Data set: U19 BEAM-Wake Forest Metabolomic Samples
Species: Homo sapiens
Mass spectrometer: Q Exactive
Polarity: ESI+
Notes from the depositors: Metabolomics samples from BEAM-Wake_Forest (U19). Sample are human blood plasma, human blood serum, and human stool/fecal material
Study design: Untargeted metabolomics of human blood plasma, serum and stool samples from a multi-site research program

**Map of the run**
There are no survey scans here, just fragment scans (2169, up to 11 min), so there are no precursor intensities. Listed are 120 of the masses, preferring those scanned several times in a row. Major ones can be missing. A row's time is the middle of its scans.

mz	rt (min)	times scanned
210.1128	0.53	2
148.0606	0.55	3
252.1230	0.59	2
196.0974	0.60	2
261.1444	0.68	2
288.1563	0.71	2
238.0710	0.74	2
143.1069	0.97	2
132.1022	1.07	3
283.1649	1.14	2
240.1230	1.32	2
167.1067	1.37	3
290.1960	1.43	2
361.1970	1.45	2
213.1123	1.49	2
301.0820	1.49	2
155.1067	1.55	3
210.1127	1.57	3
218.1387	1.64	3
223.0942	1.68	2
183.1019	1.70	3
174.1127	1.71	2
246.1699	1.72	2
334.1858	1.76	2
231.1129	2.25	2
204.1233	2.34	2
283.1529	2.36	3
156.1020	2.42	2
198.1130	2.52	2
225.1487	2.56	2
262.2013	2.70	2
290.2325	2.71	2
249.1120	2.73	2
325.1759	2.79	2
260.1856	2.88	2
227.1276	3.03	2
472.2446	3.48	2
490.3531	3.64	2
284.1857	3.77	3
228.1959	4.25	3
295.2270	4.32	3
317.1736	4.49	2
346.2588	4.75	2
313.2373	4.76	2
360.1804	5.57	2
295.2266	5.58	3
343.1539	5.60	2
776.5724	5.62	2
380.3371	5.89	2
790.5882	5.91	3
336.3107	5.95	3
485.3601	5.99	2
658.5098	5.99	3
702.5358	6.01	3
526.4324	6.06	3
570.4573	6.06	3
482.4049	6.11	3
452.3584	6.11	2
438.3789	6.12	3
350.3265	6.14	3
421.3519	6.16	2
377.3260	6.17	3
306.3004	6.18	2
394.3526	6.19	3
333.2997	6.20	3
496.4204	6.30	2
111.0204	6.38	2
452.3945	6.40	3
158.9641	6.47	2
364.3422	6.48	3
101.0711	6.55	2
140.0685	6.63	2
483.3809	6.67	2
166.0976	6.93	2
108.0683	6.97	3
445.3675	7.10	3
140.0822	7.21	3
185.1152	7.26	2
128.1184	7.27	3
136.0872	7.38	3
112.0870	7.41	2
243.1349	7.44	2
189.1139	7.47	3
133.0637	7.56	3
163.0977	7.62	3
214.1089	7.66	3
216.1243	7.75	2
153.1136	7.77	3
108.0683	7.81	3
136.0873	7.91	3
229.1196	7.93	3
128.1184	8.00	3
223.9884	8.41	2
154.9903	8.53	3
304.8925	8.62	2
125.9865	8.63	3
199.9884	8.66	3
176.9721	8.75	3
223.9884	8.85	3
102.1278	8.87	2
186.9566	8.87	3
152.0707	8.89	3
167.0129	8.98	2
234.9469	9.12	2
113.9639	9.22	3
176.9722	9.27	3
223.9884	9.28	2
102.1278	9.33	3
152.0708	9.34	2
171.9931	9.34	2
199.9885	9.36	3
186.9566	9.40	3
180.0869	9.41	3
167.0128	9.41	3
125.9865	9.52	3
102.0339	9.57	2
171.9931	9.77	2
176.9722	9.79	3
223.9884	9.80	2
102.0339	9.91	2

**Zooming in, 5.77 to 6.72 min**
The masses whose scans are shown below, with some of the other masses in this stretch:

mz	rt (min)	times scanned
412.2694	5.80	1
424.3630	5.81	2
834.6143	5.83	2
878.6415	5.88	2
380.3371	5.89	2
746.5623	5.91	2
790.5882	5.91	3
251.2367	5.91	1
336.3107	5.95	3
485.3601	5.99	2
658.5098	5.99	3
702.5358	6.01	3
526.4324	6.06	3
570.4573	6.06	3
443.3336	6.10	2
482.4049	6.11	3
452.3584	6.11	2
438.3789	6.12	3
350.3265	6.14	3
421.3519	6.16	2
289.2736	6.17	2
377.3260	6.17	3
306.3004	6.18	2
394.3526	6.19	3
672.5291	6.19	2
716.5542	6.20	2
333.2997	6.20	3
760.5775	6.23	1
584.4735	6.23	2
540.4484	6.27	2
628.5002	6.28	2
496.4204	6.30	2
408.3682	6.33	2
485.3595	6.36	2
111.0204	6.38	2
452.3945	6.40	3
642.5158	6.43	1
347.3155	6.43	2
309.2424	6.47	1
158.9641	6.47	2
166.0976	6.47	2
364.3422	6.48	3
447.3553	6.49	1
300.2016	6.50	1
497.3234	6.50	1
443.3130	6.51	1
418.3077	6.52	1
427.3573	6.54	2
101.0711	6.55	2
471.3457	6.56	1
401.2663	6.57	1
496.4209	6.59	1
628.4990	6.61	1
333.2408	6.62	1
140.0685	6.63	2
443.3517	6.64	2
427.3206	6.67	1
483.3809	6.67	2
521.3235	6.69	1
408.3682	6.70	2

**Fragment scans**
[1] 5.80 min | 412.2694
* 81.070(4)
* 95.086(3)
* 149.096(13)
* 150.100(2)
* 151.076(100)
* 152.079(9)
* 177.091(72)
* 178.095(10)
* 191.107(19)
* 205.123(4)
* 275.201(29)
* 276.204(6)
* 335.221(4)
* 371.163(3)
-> [M+NH4]+ of C22H34O6; probably CCCCCC(CC(CCc1ccc(OC)c(OC)c1)OC(C)=O)OC(C)=O or a near isomer. Confidence 0.75. Class: Fatty Acyls.
Peak formulas, by exact mass: 335.221: C20H31O4+ (C2H7NO2 lost); 275.201: C18H27O2+ (C4H11NO4 lost); 205.123: C13H17O2+; 191.107: C12H15O2+; 177.091: C11H13O2+; 151.076: C9H11O2+; 149.096: C10H13O+; 81.070: C6H9+

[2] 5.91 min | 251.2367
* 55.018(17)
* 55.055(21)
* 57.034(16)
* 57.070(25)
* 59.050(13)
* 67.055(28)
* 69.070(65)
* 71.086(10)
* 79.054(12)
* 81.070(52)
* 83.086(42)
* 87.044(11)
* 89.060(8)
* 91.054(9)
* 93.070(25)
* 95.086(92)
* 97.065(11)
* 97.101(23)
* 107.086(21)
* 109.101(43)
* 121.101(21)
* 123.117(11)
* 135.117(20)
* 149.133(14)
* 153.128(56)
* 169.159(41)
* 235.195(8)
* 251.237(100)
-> Composition C17H31O+; not identified further. Confidence 1.00. Class: Organooxygen compounds.
Peak formulas, by exact mass: 251.237: C17H31O+ precursor; 169.159: C11H21O+ (C6H10 lost); 153.128: C10H17O+ (C7H14 lost); 149.133: C11H17+ (C6H14O lost); 135.117: C10H15+ (C7H16O lost); 123.117: C9H15+ (C8H16O lost); 121.101: C9H13+ (C8H18O lost); 109.101: C8H13+ (C9H18O lost); 107.086: C8H11+ (C9H20O lost); 97.101: C7H13+ (C10H18O lost); 97.065: C6H9O+ (C11H22 lost); 95.086: C7H11+ (C10H20O lost); 93.070: C7H9+ (C10H22O lost); 91.054: C7H7+; 83.086: C6H11+ (C11H20O lost); 81.070: C6H9+ (C11H22O lost); 79.054: C6H7+ (C11H24O lost); 71.086: C5H11+ (C12H20O lost); 69.070: C5H9+ (C12H22O lost); 67.055: C5H7+ (C12H24O lost); 59.050: C3H7O+ (C14H24 lost); 57.070: C4H9+ (C13H22O lost); 57.034: C3H5O+ (C14H26 lost); 55.055: C4H7+ (C13H24O lost); 55.018: C3H3O+ (C14H28 lost)

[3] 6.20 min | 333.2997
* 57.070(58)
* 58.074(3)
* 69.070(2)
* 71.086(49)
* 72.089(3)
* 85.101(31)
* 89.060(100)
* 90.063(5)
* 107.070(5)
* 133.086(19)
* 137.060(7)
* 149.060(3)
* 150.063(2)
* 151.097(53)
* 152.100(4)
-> Composition C19H41O4+; not identified further. Confidence 1.00. Class: Organooxygen compounds.
Peak formulas, by exact mass: 151.097: C6H15O4+ (C13H26 lost); 107.070: C4H11O3+; 85.101: C6H13+; 71.086: C5H11+; 57.070: C4H9+

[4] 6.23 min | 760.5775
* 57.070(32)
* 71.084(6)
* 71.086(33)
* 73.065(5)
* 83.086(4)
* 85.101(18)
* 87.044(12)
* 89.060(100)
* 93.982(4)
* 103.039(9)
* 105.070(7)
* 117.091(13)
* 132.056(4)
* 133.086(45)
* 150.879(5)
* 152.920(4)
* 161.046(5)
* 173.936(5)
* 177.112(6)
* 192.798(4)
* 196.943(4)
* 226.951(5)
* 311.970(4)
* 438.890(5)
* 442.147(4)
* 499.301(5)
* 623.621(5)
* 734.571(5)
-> Likely formula C38H78O13 ([M+NH4]+, ion C38H82NO13+). Confidence 0.92. Class: Organooxygen compounds.
Ranked candidates for C38H78O13 [M+NH4]+: CCCCCCCCCCCCCCOCCOCCOCCOCCOCCOCCOCCOCCOCCOCCOCCOCCO 52%; none of these 48%
Peak formulas, by exact mass: 177.112: C8H17O4+; 133.086: C6H13O3+; 117.091: C6H13O2+; 105.070: C8H9+; 103.039: C4H7O3+; 89.060: C4H9O2+; 87.044: C4H7O2+; 85.101: C6H13+; 83.086: C6H11+; 73.065: C4H9O+; 71.086: C5H11+; 57.070: C4H9+

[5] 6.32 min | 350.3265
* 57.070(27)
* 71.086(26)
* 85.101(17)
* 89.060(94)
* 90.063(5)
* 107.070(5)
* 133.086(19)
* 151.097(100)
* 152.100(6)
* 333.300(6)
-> Tentatively 2-[2-(2-tridecoxyethoxy)ethoxy]ethanol, CCCCCCCCCCCCCOCCOCCOCCO or a related isomer (C19H40O4, [M+NH4]+). Confidence 0.59. Class: Organooxygen compounds.
Peak formulas, by exact mass: 333.300: C19H41O4+ (NH3 lost); 151.097: C6H15O4+ (C13H29N lost); 107.070: C4H11O3+; 85.101: C6H13+; 71.086: C5H11+; 57.070: C4H9+

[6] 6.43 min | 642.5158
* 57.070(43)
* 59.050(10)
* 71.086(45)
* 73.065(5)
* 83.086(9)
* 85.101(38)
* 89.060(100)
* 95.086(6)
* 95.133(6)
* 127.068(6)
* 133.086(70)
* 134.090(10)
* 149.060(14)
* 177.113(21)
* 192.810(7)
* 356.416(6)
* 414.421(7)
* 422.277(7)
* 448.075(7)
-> Likely formula C33H68O10 ([M+NH4]+, ion C33H72NO10+). Confidence 0.94. Class: Organooxygen compounds.
Peak formulas, by exact mass: 177.113: C8H17O4+; 149.060: C9H9O2+; 133.086: C6H13O3+; 95.086: C7H11+; 89.060: C4H9O2+; 85.101: C6H13+; 83.086: C6H11+; 73.065: C4H9O+; 71.086: C5H11+; 59.050: C3H7O+; 57.070: C4H9+

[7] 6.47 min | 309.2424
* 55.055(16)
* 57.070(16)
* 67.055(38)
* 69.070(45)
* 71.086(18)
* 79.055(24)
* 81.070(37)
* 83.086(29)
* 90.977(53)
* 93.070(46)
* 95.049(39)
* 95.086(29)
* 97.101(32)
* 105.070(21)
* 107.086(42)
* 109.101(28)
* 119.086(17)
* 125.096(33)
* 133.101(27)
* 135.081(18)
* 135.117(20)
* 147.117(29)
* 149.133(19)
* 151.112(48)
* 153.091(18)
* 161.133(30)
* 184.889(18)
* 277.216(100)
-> Composition C19H33O3+; not identified further. Confidence 1.00.
Peak formulas, by exact mass: 277.216: C18H29O2+ (CH4O lost); 161.133: C12H17+ (C7H16O3 lost); 153.091: C9H13O2+ (C10H20O lost); 151.112: C10H15O+ (C9H18O2 lost); 149.133: C11H17+ (C8H16O3 lost); 147.117: C11H15+ (C8H18O3 lost); 135.117: C10H15+ (C9H18O3 lost); 135.081: C9H11O+ (C10H22O2 lost); 133.101: C10H13+ (C9H20O3 lost); 125.096: C8H13O+ (C11H20O2 lost); 119.086: C9H11+ (C10H22O3 lost); 109.101: C8H13+; 107.086: C8H11+; 105.070: C8H9+; 97.101: C7H13+; 95.086: C7H11+; 95.049: C6H7O+; 93.070: C7H9+; 83.086: C6H11+; 81.070: C6H9+; 79.055: C6H7+; 71.086: C5H11+; 69.070: C5H9+; 67.055: C5H7+; 57.070: C4H9+; 55.055: C4H7+

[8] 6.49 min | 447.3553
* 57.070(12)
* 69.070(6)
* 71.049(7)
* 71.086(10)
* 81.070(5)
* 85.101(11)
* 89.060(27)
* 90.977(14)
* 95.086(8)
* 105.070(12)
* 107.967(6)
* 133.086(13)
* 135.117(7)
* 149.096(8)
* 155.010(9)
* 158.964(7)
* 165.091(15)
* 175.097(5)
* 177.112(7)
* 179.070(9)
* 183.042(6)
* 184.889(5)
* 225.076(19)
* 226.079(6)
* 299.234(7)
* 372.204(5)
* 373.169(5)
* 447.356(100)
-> Fragments with one fitting formula: 149.096 C10H13O+, 135.117 C10H15+, 133.086 C6H13O3+, 105.070 C8H9+, 95.086 C7H11+, 89.060 C4H9O2+, 85.101 C6H13+, 81.070 C6H9+, 71.086 C5H11+, 71.049 C4H7O+, 69.070 C5H9+, 57.070 C4H9+. Possible markers: 133.086 (polyethylene glycol unit), 89.060 (polyethylene glycol unit). No confident formula. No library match.

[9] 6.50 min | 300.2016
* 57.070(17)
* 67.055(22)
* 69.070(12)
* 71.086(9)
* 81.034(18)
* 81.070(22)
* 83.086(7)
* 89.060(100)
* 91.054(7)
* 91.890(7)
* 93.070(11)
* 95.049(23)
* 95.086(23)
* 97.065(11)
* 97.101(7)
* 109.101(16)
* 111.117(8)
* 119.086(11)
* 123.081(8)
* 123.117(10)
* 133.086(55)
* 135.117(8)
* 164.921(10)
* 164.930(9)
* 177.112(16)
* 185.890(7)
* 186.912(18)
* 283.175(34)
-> Ion formula probably C12H30NO7+. Confidence 0.68.
Ranked candidates for C12H26O7 [M+NH4]+: Hexaethylene glycol, OCCOCCOCCOCCOCCOCCO 26%; none of these 74%
Peak formulas, by exact mass: 283.175: C12H27O7+ (NH3 lost); 135.117: C10H15+; 133.086: C6H13O3+; 123.117: C9H15+; 123.081: C8H11O+; 119.086: C9H11+; 111.117: C8H15+; 109.101: C8H13+; 97.101: C7H13+; 97.065: C6H9O+; 95.086: C7H11+; 95.049: C6H7O+; 93.070: C7H9+; 91.054: C7H7+; 89.060: C4H9O2+; 83.086: C6H11+; 81.070: C6H9+; 81.034: C5H5O+; 71.086: C5H11+; 69.070: C5H9+; 67.055: C5H7+; 57.070: C4H9+

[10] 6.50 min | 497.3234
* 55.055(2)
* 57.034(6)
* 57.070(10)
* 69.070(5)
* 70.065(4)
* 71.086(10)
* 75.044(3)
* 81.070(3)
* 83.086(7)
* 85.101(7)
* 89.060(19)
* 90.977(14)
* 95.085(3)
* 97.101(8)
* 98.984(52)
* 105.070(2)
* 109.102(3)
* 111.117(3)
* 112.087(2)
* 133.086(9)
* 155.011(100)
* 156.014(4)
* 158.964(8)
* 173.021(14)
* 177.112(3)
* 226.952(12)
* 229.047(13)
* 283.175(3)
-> Likely formula C24H49O8P ([M+H]+, ion C24H50O8P+). Confidence 0.97.
Peak formulas, by exact mass: 229.047: C6H14O7P+; 173.021: C3H10O6P+; 155.011: C3H8O5P+; 133.086: C6H13O3+; 98.984: H4O4P+; 97.101: C7H13+; 89.060: C4H9O2+; 85.101: C6H13+; 83.086: C6H11+; 71.086: C5H11+; 69.070: C5H9+; 57.070: C4H9+; 57.034: C3H5O+

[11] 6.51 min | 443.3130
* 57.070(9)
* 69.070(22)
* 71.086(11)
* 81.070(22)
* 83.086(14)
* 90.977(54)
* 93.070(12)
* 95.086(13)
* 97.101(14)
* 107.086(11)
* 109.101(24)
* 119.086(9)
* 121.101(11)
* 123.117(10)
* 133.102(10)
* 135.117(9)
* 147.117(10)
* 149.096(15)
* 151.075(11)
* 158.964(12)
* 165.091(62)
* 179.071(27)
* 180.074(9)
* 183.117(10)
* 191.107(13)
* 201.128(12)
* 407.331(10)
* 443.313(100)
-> Ion formula probably C26H44NaO4+. A better scan would help confirm this. Confidence 0.84.
Peak formulas, by exact mass: 443.313: C26H44NaO4+ precursor; 201.128: C14H17O+; 191.107: C12H15O2+; 183.117: C14H15+; 179.071: C10H11O3+; 165.091: C10H13O2+; 151.075: C9H11O2+; 149.096: C10H13O+; 147.117: C11H15+; 135.117: C10H15+; 133.102: C10H13+; 123.117: C9H15+; 121.101: C9H13+; 119.086: C9H11+; 109.101: C8H13+; 107.086: C8H11+; 97.101: C7H13+; 95.086: C7H11+; 93.070: C7H9+; 83.086: C6H11+; 81.070: C6H9+; 71.086: C5H11+; 69.070: C5H9+; 57.070: C4H9+

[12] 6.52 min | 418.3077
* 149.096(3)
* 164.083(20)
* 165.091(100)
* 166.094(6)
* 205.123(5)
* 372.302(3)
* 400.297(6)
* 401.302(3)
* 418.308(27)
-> Candidate ion formulas, none certain: C24H40N3O3+, score 0.65. The first would be C24H39N3O3 as [M+H]+. Under C24H40N3O3+: fragments: 400.297 C24H38N3O2+, 205.123 C13H17O2+, 165.091 C10H13O2+. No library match.

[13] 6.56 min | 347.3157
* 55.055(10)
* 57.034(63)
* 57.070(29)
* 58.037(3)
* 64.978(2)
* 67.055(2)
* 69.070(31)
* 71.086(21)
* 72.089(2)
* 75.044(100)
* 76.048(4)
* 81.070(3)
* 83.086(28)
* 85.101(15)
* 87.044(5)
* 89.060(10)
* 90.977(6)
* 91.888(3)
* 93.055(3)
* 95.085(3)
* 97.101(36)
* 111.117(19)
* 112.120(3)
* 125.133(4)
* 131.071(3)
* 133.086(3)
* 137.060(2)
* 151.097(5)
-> Likely formula C20H42O4 ([M+H]+, ion C20H43O4+). Confidence 0.98.
Ranked candidates for C20H42O4 [M+H]+: 3-(2-hydroxyheptadecoxy)propane-1,2-diol, CCCCCCCCCCCCCCCC(O)COCC(O)CO 5%; 1-O-(2R-methoxy-hexadecyl)-glycerol, CCCCCCCCCCCCCCC(COCC(O)CO)OC 5%; none of these 90%
Peak formulas, by exact mass: 151.097: C6H15O4+ (C14H28 lost); 125.133: C9H17+; 111.117: C8H15+; 97.101: C7H13+; 87.044: C4H7O2+; 85.101: C6H13+; 83.086: C6H11+; 75.044: C3H7O2+; 71.086: C5H11+; 69.070: C5H9+; 57.070: C4H9+; 57.034: C3H5O+; 55.055: C4H7+

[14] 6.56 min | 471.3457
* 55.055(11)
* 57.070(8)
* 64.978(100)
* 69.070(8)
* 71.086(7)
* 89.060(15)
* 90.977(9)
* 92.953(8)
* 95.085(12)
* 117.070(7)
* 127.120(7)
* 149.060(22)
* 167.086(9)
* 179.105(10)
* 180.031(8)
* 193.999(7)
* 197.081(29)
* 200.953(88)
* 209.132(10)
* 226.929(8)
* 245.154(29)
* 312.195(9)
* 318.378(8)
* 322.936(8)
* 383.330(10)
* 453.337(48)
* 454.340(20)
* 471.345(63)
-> Losses from the precursor: H2O to 453.337. Fragments with one fitting formula: 117.070 C9H9+, 95.085 C7H11+, 89.060 C4H9O2+, 71.086 C5H11+, 69.070 C5H9+, 57.070 C4H9+, 55.055 C4H7+. Possible markers: 89.060 (polyethylene glycol unit). No confident formula. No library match.

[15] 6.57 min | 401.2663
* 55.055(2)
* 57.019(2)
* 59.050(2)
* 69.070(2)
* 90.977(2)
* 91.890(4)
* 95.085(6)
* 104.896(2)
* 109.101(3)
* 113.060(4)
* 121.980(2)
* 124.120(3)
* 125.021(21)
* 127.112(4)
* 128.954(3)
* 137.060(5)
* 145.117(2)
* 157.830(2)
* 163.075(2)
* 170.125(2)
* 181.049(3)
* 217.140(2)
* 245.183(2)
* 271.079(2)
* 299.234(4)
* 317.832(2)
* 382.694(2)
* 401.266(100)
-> Ion formula probably C23H38NaO4+. Confidence 0.59.
Peak formulas, by exact mass: 401.266: C23H38NaO4+ precursor; 181.049: C9H9O4+; 163.075: C10H11O2+; 137.060: C8H9O2+; 127.112: C8H15O+; 125.021: C4H6NaO3+; 113.060: C6H9O2+; 109.101: C8H13+; 95.085: C7H11+; 69.070: C5H9+; 59.050: C3H7O+; 55.055: C4H7+

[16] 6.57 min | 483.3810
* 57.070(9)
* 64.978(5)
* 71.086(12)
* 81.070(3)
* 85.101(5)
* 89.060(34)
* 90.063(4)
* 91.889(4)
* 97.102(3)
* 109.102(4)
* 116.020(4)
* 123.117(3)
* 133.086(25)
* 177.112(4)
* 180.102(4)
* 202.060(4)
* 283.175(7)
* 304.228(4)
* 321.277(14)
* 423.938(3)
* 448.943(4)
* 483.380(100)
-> Ion formula probably C30H52NaO3+. A better scan would help confirm this. Confidence 0.75.
Peak formulas, by exact mass: 483.380: C30H52NaO3+ precursor; 321.277: C19H38NaO2+ (C11H14O lost); 202.060: C10H11NaO3+•; 123.117: C9H15+; 109.102: C8H13+; 97.102: C7H13+; 85.101: C6H13+; 81.070: C6H9+; 71.086: C5H11+; 57.070: C4H9+

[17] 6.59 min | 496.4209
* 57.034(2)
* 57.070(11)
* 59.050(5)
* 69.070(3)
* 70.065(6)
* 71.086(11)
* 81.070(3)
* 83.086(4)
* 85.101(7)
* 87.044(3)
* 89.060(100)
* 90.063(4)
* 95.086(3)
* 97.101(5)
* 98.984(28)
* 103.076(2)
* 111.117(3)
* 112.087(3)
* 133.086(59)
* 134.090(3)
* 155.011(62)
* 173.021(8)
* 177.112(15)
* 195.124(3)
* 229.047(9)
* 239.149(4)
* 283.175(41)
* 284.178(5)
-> Tentatively 3,6,9,12,15,18-Hexaoxadotriacontan-1-ol, CCCCCCCCCCCCCCOCCOCCOCCOCCOCCOCCO or a related isomer (C26H54O7, [M+NH4]+). Confidence 0.54. Class: Organooxygen compounds.
Peak formulas, by exact mass: 283.175: C12H27O7+; 97.101: C7H13+; 85.101: C6H13+; 83.086: C6H11+; 71.086: C5H11+; 59.050: C3H7O+; 57.070: C4H9+

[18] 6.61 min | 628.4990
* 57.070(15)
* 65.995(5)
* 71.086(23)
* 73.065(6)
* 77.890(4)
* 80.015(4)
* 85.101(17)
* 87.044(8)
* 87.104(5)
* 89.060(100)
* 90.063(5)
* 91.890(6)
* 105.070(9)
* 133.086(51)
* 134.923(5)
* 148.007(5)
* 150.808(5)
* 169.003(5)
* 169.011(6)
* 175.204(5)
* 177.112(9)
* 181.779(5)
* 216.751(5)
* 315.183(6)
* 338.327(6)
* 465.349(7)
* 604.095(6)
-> Tentatively CCCCCCCCCCCCCCOCCOCCOCCOCCOCCOCCOCCOCCOCCO or a related isomer (C32H66O10, [M+NH4]+). Confidence 0.59. Class: Organooxygen compounds.
Peak formulas, by exact mass: 177.112: C8H17O4+; 133.086: C6H13O3+; 105.070: C8H9+; 89.060: C4H9O2+; 87.044: C4H7O2+; 85.101: C6H13+; 73.065: C4H9O+; 71.086: C5H11+; 57.070: C4H9+

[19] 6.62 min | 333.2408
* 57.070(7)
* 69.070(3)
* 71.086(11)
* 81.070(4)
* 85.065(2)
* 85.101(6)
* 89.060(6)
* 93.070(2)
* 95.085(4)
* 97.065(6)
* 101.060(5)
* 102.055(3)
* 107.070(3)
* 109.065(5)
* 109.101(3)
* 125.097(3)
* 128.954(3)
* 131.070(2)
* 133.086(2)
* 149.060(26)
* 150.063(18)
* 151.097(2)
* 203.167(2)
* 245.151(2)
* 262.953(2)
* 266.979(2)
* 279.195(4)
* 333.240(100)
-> Ion formula probably C19H34NaO3+. Another ion of the same compound would help confirm this. Confidence 0.52.
Peak formulas, by exact mass: 333.240: C19H34NaO3+ precursor; 245.151: C14H22NaO2+ (C5H12O lost); 131.070: C6H11O3+; 125.097: C8H13O+; 109.101: C8H13+; 109.065: C7H9O+; 107.070: C4H11O3+; 101.060: C5H9O2+; 97.065: C6H9O+; 95.085: C7H11+; 93.070: C7H9+; 85.101: C6H13+; 85.065: C5H9O+; 81.070: C6H9+; 71.086: C5H11+; 69.070: C5H9+; 57.070: C4H9+

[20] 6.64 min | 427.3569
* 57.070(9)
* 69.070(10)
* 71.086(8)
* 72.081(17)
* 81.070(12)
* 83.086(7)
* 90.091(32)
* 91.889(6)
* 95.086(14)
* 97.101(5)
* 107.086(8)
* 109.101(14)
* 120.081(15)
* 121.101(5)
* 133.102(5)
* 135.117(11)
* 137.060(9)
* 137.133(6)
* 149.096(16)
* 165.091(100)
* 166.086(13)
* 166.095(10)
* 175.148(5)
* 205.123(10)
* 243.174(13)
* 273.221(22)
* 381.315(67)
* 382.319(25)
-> Losses from the precursor: C2H6O to 381.315. Fragments with one fitting formula: 149.096 C10H13O+, 137.133 C10H17+, 137.060 C8H9O2+, 135.117 C10H15+, 121.101 C9H13+, 120.081 C8H10N+, 109.101 C8H13+, 107.086 C8H11+, 97.101 C7H13+, 95.086 C7H11+, 90.091 C4H12NO+, 83.086 C6H11+, 81.070 C6H9+, 72.081 C4H10N+, 71.086 C5H11+, 69.070 C5H9+, 57.070 C4H9+. Possible markers: 120.081 (phenylalanine immonium). No confident formula. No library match.

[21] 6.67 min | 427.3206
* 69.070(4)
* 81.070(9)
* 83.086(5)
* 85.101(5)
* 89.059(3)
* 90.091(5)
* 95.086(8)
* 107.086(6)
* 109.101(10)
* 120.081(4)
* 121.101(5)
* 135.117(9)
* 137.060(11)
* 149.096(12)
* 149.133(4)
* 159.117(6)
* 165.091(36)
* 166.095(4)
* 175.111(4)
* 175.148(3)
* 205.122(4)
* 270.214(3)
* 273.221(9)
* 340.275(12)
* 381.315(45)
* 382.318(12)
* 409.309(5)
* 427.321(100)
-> Composition C28H43O3+; not identified further. Confidence 0.98.
Peak formulas, by exact mass: 427.321: C28H43O3+ precursor; 381.315: C27H41O+ (CH2O2 lost); 273.221: C19H29O+ (C9H14O2 lost); 205.122: C13H17O2+; 175.148: C13H19+; 175.111: C12H15O+; 165.091: C10H13O2+; 159.117: C12H15+; 149.133: C11H17+; 149.096: C10H13O+; 137.060: C8H9O2+; 135.117: C10H15+; 121.101: C9H13+; 109.101: C8H13+; 107.086: C8H11+; 95.086: C7H11+; 85.101: C6H13+; 83.086: C6H11+; 81.070: C6H9+; 69.070: C5H9+

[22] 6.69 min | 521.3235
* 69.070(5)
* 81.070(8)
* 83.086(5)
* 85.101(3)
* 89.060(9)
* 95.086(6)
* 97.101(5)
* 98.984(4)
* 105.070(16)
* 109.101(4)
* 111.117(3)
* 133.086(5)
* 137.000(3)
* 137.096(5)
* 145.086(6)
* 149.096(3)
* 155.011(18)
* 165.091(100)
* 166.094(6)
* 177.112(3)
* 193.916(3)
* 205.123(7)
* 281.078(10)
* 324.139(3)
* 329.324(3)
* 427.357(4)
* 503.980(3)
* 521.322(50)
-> Fragments with one fitting formula: 145.086 C7H13O3+, 105.070 C8H9+, 97.101 C7H13+, 95.086 C7H11+, 89.060 C4H9O2+, 81.070 C6H9+, 69.070 C5H9+. Candidate ion formulas, none certain: C26H50O8P+, score 0.41. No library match.

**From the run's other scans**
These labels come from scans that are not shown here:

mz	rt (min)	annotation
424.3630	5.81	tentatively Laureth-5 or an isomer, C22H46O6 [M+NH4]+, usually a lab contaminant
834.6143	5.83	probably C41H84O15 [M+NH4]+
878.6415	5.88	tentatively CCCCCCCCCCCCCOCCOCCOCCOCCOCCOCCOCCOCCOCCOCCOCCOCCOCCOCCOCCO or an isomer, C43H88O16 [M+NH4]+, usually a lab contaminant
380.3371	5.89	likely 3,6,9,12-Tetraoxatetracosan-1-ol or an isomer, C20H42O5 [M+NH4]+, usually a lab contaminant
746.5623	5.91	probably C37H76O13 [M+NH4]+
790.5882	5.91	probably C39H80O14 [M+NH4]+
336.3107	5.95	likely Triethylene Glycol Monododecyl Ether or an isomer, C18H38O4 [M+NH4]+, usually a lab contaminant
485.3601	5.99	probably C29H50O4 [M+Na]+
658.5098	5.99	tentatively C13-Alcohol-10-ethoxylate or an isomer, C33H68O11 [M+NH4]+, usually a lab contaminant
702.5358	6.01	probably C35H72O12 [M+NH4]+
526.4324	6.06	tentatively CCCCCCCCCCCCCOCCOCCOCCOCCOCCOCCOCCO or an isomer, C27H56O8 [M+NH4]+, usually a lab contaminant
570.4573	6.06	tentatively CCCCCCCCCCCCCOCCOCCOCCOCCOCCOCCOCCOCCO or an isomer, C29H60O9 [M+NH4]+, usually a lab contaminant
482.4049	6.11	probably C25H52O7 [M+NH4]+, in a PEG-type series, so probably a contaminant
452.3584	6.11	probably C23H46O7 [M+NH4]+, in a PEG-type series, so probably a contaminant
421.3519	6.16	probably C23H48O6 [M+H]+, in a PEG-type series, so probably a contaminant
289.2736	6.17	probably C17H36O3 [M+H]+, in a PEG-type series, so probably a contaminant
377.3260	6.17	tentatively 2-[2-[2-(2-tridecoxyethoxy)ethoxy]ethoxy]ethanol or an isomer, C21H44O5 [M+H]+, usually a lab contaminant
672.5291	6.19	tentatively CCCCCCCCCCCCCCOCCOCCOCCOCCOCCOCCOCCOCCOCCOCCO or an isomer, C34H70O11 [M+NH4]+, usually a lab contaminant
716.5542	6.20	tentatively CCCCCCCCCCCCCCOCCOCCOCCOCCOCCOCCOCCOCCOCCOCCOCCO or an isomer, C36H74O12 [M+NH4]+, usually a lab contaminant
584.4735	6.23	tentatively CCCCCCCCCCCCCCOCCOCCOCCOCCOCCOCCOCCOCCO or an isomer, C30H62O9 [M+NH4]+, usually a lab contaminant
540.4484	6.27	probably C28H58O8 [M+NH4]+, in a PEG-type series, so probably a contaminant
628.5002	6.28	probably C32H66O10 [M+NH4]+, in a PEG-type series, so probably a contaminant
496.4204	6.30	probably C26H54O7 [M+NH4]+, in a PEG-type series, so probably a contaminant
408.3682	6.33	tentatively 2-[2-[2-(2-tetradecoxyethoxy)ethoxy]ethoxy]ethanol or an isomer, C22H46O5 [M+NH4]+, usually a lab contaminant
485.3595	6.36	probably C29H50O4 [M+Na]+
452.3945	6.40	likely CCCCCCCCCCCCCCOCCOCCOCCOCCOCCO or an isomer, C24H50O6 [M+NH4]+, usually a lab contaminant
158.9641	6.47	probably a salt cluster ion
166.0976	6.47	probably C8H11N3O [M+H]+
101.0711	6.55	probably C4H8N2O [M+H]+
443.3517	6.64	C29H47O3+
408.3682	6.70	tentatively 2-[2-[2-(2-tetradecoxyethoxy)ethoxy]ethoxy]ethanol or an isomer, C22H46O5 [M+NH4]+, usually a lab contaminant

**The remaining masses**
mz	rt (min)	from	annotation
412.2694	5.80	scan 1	likely CCCCCC(CC(CCc1ccc(OC)c(OC)c1)OC(C)=O)OC(C)=O or an isomer, C22H34O6 [M+NH4]+
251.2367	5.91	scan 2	C17H31O+
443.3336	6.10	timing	probably [M+Na]+ of the molecule that gives 421.3519 (C23H48O6), in a PEG-type series, so probably a contaminant
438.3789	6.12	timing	probably [M+NH4]+ of the molecule that gives 421.3519 (C23H48O6), in a PEG-type series, so probably a contaminant
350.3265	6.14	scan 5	tentatively 2-[2-(2-tridecoxyethoxy)ethoxy]ethanol or an isomer, C19H40O4 [M+NH4]+, usually a lab contaminant
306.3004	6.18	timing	probably [M+NH4]+ of the molecule that gives 289.2736 (C17H36O3), in a PEG-type series, so probably a contaminant
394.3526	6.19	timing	probably [M+NH4]+ of the molecule that gives 377.3260 (C21H44O5), usually a lab contaminant
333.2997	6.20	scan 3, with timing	probably [M+H]+ of the molecule that gives 350.3265 (tentatively 2-[2-(2-tridecoxyethoxy)ethoxy]ethanol or an isomer), usually a lab contaminant
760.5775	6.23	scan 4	probably C38H78O13 [M+NH4]+
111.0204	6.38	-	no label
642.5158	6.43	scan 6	probably C33H68O10 [M+NH4]+, in a PEG-type series, so probably a contaminant
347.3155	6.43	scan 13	probably C20H42O4 [M+H]+
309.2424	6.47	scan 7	C19H33O3+
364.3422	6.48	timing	probably [M+NH4]+ of the molecule that gives 347.3155 (C20H42O4)
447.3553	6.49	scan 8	no label
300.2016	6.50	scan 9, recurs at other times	tentatively C12H30NO7+ (perhaps background, or a peak's tail)
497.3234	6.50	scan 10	probably C24H49O8P [M+H]+
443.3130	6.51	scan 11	tentatively C26H44NaO4+
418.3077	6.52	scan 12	no label
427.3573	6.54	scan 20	no label
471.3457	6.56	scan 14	no label
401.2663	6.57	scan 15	tentatively C23H38NaO4+
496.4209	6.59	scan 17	tentatively 3,6,9,12,15,18-Hexaoxadotriacontan-1-ol or an isomer, C26H54O7 [M+NH4]+, usually a lab contaminant
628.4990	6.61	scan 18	tentatively CCCCCCCCCCCCCCOCCOCCOCCOCCOCCOCCOCCOCCOCCO or an isomer, C32H66O10 [M+NH4]+, usually a lab contaminant
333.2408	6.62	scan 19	tentatively C19H34NaO3+
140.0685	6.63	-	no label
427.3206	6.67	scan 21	C28H43O3+
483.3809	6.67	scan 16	tentatively C30H52NaO3+
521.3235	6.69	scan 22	no label

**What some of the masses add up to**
- At 6.14 min, 2 masses probably come from one molecule, tentatively 2-[2-(2-tridecoxyethoxy)ethoxy]ethanol or an isomer (C19H40O4), usually a lab contaminant: 350.3265 [M+NH4]+ and 333.2997 [M+H]+.
- At 6.16 min, 3 masses probably come from one molecule, C23H48O6, in a PEG-type series, so probably a contaminant: 421.3519 [M+H]+, 443.3336 [M+Na]+ and 438.3789 [M+NH4]+.
- At 6.17 min, 2 masses probably come from one molecule, C17H36O3, in a PEG-type series, so probably a contaminant: 289.2736 [M+H]+ and 306.3004 [M+NH4]+.
- At 6.17 min, 2 masses probably come from one molecule, tentatively 2-[2-[2-(2-tridecoxyethoxy)ethoxy]ethoxy]ethanol or an isomer (C21H44O5), usually a lab contaminant: 377.3260 [M+H]+ and 394.3526 [M+NH4]+.
- At 6.43 min, 2 masses probably come from one molecule, C20H42O4: 347.3155 [M+H]+ and 364.3422 [M+NH4]+.